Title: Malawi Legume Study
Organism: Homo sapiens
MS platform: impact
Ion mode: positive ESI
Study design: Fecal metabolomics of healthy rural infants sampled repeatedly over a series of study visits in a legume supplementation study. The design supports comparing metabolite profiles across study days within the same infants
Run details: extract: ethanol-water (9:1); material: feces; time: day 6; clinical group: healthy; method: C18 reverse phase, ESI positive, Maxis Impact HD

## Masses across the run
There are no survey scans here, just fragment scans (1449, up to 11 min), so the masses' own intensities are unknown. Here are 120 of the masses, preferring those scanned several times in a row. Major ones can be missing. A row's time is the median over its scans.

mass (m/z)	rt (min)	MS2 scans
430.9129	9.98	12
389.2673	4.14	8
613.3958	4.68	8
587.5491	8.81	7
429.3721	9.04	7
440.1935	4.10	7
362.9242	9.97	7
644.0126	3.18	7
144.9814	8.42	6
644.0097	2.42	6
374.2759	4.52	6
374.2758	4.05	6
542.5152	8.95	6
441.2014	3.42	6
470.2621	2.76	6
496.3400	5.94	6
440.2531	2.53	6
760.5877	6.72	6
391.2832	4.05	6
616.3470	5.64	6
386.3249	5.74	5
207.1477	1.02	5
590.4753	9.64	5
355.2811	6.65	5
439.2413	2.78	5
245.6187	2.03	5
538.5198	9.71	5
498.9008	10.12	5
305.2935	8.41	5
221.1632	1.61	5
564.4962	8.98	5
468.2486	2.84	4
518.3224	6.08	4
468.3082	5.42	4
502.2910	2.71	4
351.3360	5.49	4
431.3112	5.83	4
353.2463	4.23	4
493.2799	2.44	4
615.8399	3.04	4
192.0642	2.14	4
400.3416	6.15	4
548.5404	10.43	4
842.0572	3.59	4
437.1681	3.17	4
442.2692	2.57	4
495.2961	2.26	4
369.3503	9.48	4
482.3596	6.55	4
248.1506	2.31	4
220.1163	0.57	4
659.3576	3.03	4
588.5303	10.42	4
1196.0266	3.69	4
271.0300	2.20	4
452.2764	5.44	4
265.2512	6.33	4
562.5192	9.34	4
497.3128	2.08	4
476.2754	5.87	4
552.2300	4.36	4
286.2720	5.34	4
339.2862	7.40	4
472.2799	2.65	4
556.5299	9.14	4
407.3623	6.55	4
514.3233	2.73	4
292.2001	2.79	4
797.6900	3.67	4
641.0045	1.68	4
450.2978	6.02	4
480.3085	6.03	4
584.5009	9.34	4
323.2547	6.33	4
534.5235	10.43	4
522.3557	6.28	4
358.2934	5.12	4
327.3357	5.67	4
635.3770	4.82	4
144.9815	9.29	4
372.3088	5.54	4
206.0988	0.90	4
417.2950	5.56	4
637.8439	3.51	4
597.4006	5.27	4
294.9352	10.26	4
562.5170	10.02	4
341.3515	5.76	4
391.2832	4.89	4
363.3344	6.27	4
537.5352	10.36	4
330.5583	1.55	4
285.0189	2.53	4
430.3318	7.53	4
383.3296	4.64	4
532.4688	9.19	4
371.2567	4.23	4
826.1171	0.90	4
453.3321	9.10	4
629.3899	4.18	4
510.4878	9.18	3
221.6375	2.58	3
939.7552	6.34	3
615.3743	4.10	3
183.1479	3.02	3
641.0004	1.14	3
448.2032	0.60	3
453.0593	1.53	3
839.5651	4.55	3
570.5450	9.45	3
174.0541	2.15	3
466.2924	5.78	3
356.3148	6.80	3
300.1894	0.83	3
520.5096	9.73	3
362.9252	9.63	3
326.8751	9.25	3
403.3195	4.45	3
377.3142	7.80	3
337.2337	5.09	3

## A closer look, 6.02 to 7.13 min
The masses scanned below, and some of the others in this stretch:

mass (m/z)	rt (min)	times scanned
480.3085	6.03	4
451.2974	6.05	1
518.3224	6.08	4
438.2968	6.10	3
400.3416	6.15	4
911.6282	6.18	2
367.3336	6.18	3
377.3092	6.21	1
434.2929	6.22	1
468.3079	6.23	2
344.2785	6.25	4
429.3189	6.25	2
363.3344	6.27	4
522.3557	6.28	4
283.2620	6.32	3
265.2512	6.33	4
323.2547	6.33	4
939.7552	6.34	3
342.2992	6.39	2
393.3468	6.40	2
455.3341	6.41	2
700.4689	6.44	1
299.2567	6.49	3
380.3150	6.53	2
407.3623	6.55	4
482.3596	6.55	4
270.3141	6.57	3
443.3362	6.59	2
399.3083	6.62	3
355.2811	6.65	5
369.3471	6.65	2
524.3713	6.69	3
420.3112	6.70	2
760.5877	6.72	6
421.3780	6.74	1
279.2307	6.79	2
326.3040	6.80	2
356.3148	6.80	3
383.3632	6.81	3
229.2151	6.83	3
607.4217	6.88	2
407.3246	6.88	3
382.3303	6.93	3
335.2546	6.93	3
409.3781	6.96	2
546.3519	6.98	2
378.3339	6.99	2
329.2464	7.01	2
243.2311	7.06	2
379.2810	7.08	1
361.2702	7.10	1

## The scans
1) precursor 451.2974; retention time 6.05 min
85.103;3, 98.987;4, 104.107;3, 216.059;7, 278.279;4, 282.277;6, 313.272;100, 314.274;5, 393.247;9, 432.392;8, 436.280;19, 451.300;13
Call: Ion formula probably C22H45NO6P+. What was isolated is the M+1 isotope of that ion. Estimated probability 0.51.

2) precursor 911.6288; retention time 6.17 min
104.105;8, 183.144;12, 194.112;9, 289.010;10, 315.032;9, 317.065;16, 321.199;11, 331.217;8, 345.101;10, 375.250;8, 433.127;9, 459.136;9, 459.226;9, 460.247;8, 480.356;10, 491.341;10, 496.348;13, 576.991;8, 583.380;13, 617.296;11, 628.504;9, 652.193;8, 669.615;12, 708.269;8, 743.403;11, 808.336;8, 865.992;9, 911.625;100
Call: Ion formula C45H92NaO16+; adduct and structure open. This ion alone may not settle the call.

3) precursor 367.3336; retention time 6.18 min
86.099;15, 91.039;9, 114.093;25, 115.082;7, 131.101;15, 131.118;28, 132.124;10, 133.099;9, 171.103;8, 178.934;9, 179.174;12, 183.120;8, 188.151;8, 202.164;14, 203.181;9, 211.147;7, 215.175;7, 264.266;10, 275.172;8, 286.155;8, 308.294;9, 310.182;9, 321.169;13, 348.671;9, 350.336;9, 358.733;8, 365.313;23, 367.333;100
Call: Ion formula probably C27H43+. This scan alone may not settle the call.

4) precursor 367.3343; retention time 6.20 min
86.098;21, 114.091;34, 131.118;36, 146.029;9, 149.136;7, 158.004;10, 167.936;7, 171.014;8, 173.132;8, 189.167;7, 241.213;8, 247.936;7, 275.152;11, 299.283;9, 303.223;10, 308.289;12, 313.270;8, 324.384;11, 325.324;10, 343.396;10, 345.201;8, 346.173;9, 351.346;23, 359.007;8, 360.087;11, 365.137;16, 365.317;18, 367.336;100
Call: Mass differences fit C2H2O to 325.324. By mass alone: 86.098 C5H12N+. No formula scored well. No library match.

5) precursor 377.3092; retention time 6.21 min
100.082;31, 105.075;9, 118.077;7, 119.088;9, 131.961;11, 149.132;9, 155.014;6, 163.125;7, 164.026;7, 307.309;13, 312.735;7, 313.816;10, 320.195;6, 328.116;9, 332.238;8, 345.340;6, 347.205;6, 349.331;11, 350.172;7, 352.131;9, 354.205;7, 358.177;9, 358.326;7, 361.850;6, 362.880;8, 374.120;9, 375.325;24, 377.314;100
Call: Ion formula probably C21H42N2NaO2+. This ion alone may not settle the call.

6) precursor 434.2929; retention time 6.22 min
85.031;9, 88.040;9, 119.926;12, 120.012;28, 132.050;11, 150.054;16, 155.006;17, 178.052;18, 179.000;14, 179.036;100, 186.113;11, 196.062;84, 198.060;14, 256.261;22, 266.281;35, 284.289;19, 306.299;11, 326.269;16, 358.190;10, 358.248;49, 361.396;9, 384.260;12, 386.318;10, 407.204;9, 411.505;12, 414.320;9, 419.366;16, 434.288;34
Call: Ion formula probably C22H44NO5S+. Estimated probability 0.56.
Assigned peaks:
88.040 C3H6NO2+
120.012 C3H6NO2S+
150.054 C8H8NO2+
178.052 C6H12NO3S+
179.000 C5H7O5S+
179.036 C6H11O4S+
186.113 C9H16NO3+
198.060 C9H12NO2S+
256.261 C16H34NO+ (loss of C6H10O4S)
266.281 C18H36N+ (loss of C4H8O5S)
326.269 C19H36NO3+ (loss of C3H8O2S)
434.288 precursor
Candidates for C22H43NO5S [M+H]+, with the chance of each:
CCCCCCCCCCCCCCCC(=O)NC(CSCC(O)CO)C(=O)O: 0.22
4-ethylsulfonyl-2-(hexadecanoylamino)butanoic acid, CCCCCCCCCCCCCCCC(=O)NC(CCS(=O)(=O)CC)C(=O)O: 0.17
CCCCCCCCCCCCCCCC(=O)NC(CSC(C)C(O)O)C(=O)O: 0.04
none of these: 0.57

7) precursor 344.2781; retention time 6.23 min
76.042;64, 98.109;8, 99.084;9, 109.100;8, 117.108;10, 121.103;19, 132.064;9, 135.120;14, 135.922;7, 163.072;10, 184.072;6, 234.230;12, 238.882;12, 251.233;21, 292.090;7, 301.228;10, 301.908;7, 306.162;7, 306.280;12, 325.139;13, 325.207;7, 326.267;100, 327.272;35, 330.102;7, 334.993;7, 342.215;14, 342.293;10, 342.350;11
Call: Ion formula C19H38NO4+; adduct and structure open. Some main peaks are unassigned, so the spectrum may be mixed.

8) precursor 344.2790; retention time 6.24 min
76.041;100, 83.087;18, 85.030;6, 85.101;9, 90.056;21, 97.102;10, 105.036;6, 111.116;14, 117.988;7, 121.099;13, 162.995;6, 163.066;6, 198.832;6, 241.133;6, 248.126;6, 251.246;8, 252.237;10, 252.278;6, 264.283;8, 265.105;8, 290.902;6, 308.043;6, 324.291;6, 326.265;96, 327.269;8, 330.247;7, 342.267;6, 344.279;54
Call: Ion formula C19H38NO4+; adduct and structure open. Estimated probability 0.99.
Assigned peaks:
83.087 C6H11+
85.030 C4H5O2+
85.101 C6H13+
90.056 C3H8NO2+
97.102 C7H13+
111.116 C8H15+
326.265 C19H36NO3+ (loss of H2O)
344.279 precursor

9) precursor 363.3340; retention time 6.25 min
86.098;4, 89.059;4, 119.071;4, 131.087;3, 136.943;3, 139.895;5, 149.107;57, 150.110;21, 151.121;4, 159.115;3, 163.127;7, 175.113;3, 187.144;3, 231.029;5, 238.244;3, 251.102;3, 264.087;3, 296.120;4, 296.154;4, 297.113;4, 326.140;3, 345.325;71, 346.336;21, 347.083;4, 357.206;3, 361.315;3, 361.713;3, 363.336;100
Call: Mass differences fit H2O to 345.325. Ranked ion formulas (unconfirmed): C23H43N2O+, score 0.83. If right, neutral C23H42N2O, [M+H]+. Under C23H43N2O+: fragment formulas: 345.325 C23H41N2+, 151.121 C9H15N2+, 149.107 C9H13N2+, 131.087 C10H11+, 86.098 C5H12N+. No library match.

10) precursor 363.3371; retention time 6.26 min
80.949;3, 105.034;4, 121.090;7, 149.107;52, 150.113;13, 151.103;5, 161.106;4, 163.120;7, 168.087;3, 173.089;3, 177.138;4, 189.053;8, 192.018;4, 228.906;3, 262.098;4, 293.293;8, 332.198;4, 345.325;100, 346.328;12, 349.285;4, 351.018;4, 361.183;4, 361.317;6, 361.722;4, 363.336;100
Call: C23H43N2O+; most likely C23H42N2O as [M+H]+. No structure assigned. Estimated probability 0.87.
Assigned peaks:
105.034 C7H5O+
149.107 C9H13N2+
177.138 C11H17N2+ (loss of C12H26O)
293.293 C19H37N2+ (loss of C4H6O)
345.325 C23H41N2+ (loss of H2O)
363.336 precursor

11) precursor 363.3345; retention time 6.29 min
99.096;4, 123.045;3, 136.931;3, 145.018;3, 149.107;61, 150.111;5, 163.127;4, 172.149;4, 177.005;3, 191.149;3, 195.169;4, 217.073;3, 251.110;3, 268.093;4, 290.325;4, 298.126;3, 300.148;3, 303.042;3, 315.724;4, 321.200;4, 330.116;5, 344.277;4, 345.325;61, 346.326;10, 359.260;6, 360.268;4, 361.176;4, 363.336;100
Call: C23H43N2O+; most likely C23H42N2O as [M+H]+. No structure assigned. This scan alone may not settle the call. Estimated probability 0.85.
Assigned peaks:
149.107 C9H13N2+
345.325 C23H41N2+ (loss of H2O)
363.336 precursor

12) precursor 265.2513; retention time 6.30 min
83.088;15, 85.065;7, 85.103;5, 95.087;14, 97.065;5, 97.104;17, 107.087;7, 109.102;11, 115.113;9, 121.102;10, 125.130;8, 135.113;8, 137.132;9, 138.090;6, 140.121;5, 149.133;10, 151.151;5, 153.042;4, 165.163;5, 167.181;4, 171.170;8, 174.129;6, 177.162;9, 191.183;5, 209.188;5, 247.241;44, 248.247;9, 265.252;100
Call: Ion formula C18H33O+; adduct and structure open. Estimated probability 1.00.
Assigned peaks:
85.065 C5H9O+ (loss of C13H24)
85.103 C6H13+ (loss of C12H20O)
95.087 C7H11+ (loss of C11H22O)
97.065 C6H9O+ (loss of C12H24)
107.087 C8H11+ (loss of C10H22O)
109.102 C8H13+ (loss of C10H20O)
115.113 C7H15O+ (loss of C11H18)
121.102 C9H13+ (loss of C9H20O)
137.132 C10H17+ (loss of C8H16O)
149.133 C11H17+ (loss of C7H16O)
165.163 C12H21+ (loss of C6H12O)
177.162 C13H21+ (loss of C5H12O)
209.188 C14H25O+ (loss of C4H8)
247.241 C18H31+ (loss of H2O)
265.252 precursor

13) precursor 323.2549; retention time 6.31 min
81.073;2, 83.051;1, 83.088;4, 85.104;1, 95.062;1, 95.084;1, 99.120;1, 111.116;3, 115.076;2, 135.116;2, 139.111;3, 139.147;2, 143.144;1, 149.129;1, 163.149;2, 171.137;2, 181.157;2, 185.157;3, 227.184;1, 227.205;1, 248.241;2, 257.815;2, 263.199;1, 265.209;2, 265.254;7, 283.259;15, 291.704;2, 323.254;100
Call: Ion formula probably C20H35O3+. This scan alone may not settle the call. Estimated probability 0.89.
Assigned peaks:
95.084 C7H11+
111.116 C8H15+
115.076 C6H11O2+
135.116 C10H15+ (loss of C10H20O3)
139.111 C9H15O+ (loss of C11H20O2)
139.147 C10H19+ (loss of C10H16O3)
143.144 C9H19O+ (loss of C11H16O2)
163.149 C12H19+ (loss of C8H16O3)
171.137 C10H19O2+ (loss of C10H16O)
181.157 C12H21O+ (loss of C8H14O2)
263.199 C17H27O2+ (loss of C3H8O)
265.254 C18H33O+ (loss of C2H2O2)
323.254 precursor
Candidates for C20H34O3 [M+H]+, with the chance of each:
oxiren-2-yl (Z)-octadec-9-enoate, CCCCCCCCC=CCCCCCCCC(=O)OC1=CO1: 0.19
3-[(E)-hexadec-1-enyl]oxolane-2,5-dione, CCCCCCCCCCCCCCC=CC1CC(=O)OC1=O: 0.09
3-hexadec-8-enyloxolane-2,5-dione, CCCCCCCC=CCCCCCCCC1CC(=O)OC1=O: 0.03
none of these: 0.69

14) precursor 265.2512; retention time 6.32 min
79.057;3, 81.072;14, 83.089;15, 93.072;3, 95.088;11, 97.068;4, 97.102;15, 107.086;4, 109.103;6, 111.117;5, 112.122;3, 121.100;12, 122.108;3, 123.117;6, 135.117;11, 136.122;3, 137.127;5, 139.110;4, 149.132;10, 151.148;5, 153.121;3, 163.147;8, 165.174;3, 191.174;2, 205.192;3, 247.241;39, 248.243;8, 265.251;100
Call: Ion formula C18H33O+; adduct and structure open. Estimated probability 1.00. Likely class: Fatty Acyls.
Assigned peaks:
97.102 C7H13+ (loss of C11H20O)
107.086 C8H11+ (loss of C10H22O)
111.117 C8H15+ (loss of C10H18O)
121.100 C9H13+ (loss of C9H20O)
123.117 C9H15+ (loss of C9H18O)
135.117 C10H15+ (loss of C8H18O)
139.110 C9H15O+ (loss of C9H18)
149.132 C11H17+ (loss of C7H16O)
151.148 C11H19+ (loss of C7H14O)
163.147 C12H19+ (loss of C6H14O)
247.241 C18H31+ (loss of H2O)
265.251 precursor

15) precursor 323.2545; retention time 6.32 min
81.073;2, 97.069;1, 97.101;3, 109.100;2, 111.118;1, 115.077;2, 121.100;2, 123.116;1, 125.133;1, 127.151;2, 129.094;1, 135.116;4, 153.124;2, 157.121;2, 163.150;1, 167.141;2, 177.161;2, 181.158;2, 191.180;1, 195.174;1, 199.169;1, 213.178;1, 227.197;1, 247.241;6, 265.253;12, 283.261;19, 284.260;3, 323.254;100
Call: Ion formula probably C18H36NaO3+. Estimated probability 0.85.
Assigned peaks:
97.101 C7H13+
109.100 C8H13+
111.118 C8H15+
121.100 C9H13+
125.133 C9H17+ (loss of C9H19NaO3)
153.124 C8H18NaO+ (loss of C10H18O2)
157.121 C9H17O2+ (loss of C9H19NaO)
195.174 C13H23O+
199.169 C12H23O2+ (loss of C6H13NaO)
265.253 C18H33O+
283.261 C18H35O2+ (loss of HNaO)
323.254 precursor

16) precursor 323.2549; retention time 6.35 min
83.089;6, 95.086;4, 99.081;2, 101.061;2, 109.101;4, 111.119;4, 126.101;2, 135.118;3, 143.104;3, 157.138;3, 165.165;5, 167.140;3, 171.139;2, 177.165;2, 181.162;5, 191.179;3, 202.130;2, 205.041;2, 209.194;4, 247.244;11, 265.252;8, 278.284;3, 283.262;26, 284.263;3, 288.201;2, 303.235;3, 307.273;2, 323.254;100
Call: Ion formula C20H35O3+; adduct and structure open. This scan alone may not settle the call. Estimated probability 0.92.
Assigned peaks:
95.086 C7H11+
99.081 C6H11O+
101.061 C5H9O2+
109.101 C8H13+
135.118 C10H15+ (loss of C10H20O3)
165.165 C12H21+ (loss of C8H14O3)
171.139 C10H19O2+ (loss of C10H16O)
177.165 C13H21+ (loss of C7H14O3)
191.179 C14H23+ (loss of C6H12O3)
265.252 C18H33O+ (loss of C2H2O2)
323.254 precursor
Candidates for C20H34O3 [M+H]+, with the chance of each:
oxiren-2-yl (Z)-octadec-9-enoate, CCCCCCCCC=CCCCCCCCC(=O)OC1=CO1: 0.19
3-[(E)-hexadec-1-enyl]oxolane-2,5-dione, CCCCCCCCCCCCCCC=CC1CC(=O)OC1=O: 0.09
3-hexadec-8-enyloxolane-2,5-dione, CCCCCCCC=CCCCCCCCC1CC(=O)OC1=O: 0.03
none of these: 0.69

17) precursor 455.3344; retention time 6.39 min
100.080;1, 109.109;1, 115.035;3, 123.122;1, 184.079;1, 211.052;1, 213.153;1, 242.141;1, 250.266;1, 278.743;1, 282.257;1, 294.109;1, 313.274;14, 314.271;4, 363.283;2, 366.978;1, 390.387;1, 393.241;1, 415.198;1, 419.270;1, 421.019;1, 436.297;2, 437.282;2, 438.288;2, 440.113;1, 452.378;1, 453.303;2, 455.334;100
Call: Ion formula probably C24H48NaO6+. This scan alone may not settle the call. Estimated probability 0.74.
Assigned peaks:
115.035 C3H8NaO3+
313.274 C19H37O3+ (loss of C5H11NaO3)
363.283 C21H40NaO3+ (loss of C3H8O3)
455.334 precursor

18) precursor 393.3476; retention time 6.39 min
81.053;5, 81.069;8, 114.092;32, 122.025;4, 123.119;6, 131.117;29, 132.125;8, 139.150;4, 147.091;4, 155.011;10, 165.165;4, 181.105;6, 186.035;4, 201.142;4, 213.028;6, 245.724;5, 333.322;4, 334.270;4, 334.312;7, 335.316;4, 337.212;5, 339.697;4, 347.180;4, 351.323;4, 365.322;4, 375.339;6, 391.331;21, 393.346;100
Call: Ion formula probably C24H45N2O2+. Estimated probability 0.56.
Assigned peaks:
81.069 C6H9+
114.092 C6H12NO+
122.025 C6H4NO2+
131.117 C6H15N2O+
147.091 C9H11N2+
165.165 C12H21+
333.322 C22H41N2+ (loss of C2H4O2)
334.270 C21H36NO2+ (loss of C3H9N)
334.312 C22H40NO+ (loss of C2H5NO)
351.323 C23H43O2+ (loss of CH2N2)
375.339 C24H43N2O+ (loss of H2O)
393.346 precursor

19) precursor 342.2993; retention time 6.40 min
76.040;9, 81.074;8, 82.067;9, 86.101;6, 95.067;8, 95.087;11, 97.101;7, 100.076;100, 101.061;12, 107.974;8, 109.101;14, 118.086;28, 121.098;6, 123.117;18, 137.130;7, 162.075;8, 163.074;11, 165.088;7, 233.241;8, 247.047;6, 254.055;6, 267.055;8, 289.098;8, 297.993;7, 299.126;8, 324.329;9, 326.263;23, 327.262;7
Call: C20H40NO3+; most likely C20H39NO3 as [M+H]+. No structure assigned. Estimated probability 0.77.
Assigned peaks:
76.040 C2H6NO2+
95.087 C7H11+
97.101 C7H13+
100.076 C5H10NO+
101.061 C5H9O2+
109.101 C8H13+
118.086 C5H12NO2+
123.117 C9H15+
137.130 C10H17+
Candidates for C20H39NO3 [M+H]+, with the chance of each:
5-(pentadecanoylamino)pentanoic acid, CCCCCCCCCCCCCCC(=O)NCCCCC(=O)O (in silico): 0.06
none of these: 0.94

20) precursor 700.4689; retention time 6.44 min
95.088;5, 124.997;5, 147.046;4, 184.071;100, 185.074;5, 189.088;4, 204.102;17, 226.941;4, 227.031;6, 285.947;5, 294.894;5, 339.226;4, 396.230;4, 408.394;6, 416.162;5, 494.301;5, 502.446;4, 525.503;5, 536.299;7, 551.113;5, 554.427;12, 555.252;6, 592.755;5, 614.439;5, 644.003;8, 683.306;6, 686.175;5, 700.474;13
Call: Ion formula probably C36H72KNO7P+. This ion alone may not settle the call. Estimated probability 0.59.
Assigned peaks:
204.102 C12H14NO2+
416.162 C17H32KNO6P+
494.301 C22H50KNO6P+
700.474 precursor

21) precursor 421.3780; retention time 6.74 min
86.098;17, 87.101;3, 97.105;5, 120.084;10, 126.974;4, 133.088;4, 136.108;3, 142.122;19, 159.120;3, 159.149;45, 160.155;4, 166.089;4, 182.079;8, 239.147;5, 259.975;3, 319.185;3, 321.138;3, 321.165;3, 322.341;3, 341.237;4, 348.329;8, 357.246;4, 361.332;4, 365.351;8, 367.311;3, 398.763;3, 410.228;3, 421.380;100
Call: By mass alone: 160.155 C6H18N5+, 86.098 C5H12N+. Ranked ion formulas (unconfirmed): C26H49N2O2+, score 0.35. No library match.

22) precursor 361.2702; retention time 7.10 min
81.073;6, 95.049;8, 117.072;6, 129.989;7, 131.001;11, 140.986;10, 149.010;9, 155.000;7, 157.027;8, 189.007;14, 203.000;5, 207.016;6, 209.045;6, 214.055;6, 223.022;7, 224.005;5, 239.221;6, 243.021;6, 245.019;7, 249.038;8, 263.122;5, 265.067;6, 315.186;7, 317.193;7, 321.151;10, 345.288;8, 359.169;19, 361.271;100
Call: Ion formula C21H38NaO3+; adduct and structure open. This ion alone may not settle the call.

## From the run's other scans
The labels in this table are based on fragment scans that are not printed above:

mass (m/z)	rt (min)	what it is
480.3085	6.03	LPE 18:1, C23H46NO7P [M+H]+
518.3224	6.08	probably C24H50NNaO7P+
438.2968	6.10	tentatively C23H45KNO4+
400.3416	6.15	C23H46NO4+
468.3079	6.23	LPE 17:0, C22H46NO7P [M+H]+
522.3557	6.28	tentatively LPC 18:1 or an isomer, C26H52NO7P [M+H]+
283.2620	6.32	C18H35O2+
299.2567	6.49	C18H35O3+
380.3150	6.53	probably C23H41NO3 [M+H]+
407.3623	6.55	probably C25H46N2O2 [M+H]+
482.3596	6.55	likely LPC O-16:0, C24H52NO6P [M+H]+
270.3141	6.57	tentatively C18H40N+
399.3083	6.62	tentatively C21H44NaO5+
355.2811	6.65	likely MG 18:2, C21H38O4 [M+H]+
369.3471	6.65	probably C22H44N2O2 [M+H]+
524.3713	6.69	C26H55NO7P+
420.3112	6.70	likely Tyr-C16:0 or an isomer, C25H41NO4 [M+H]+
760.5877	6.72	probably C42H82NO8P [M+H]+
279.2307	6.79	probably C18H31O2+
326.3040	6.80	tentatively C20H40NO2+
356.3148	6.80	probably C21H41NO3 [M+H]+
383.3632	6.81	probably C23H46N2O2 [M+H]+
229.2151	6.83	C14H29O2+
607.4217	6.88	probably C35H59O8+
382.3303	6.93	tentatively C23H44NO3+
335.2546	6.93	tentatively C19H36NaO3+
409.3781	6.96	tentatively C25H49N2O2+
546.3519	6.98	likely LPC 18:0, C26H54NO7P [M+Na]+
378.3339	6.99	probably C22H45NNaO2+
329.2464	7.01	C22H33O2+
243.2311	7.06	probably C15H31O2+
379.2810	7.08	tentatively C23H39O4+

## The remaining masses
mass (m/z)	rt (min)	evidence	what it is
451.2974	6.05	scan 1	perhaps an isotope peak of C22H45NO6P+
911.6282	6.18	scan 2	probably C45H92NaO16+
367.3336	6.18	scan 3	tentatively C27H43+
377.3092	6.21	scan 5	tentatively C21H42N2NaO2+
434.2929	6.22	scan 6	tentatively C22H44NO5S+
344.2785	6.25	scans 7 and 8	probably C19H38NO4+ (the spectrum may be mixed)
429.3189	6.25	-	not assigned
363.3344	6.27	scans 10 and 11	probably C23H42N2O [M+H]+
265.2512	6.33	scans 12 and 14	C18H33O+
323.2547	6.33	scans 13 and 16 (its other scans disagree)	tentatively C20H35O3+
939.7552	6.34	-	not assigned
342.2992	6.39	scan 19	probably C20H39NO3 [M+H]+
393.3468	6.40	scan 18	tentatively C24H45N2O2+
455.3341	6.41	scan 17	tentatively C24H48NaO6+
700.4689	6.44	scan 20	tentatively C36H72KNO7P+
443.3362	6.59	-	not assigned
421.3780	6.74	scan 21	not assigned
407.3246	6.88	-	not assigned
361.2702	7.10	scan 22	probably C21H38NaO3+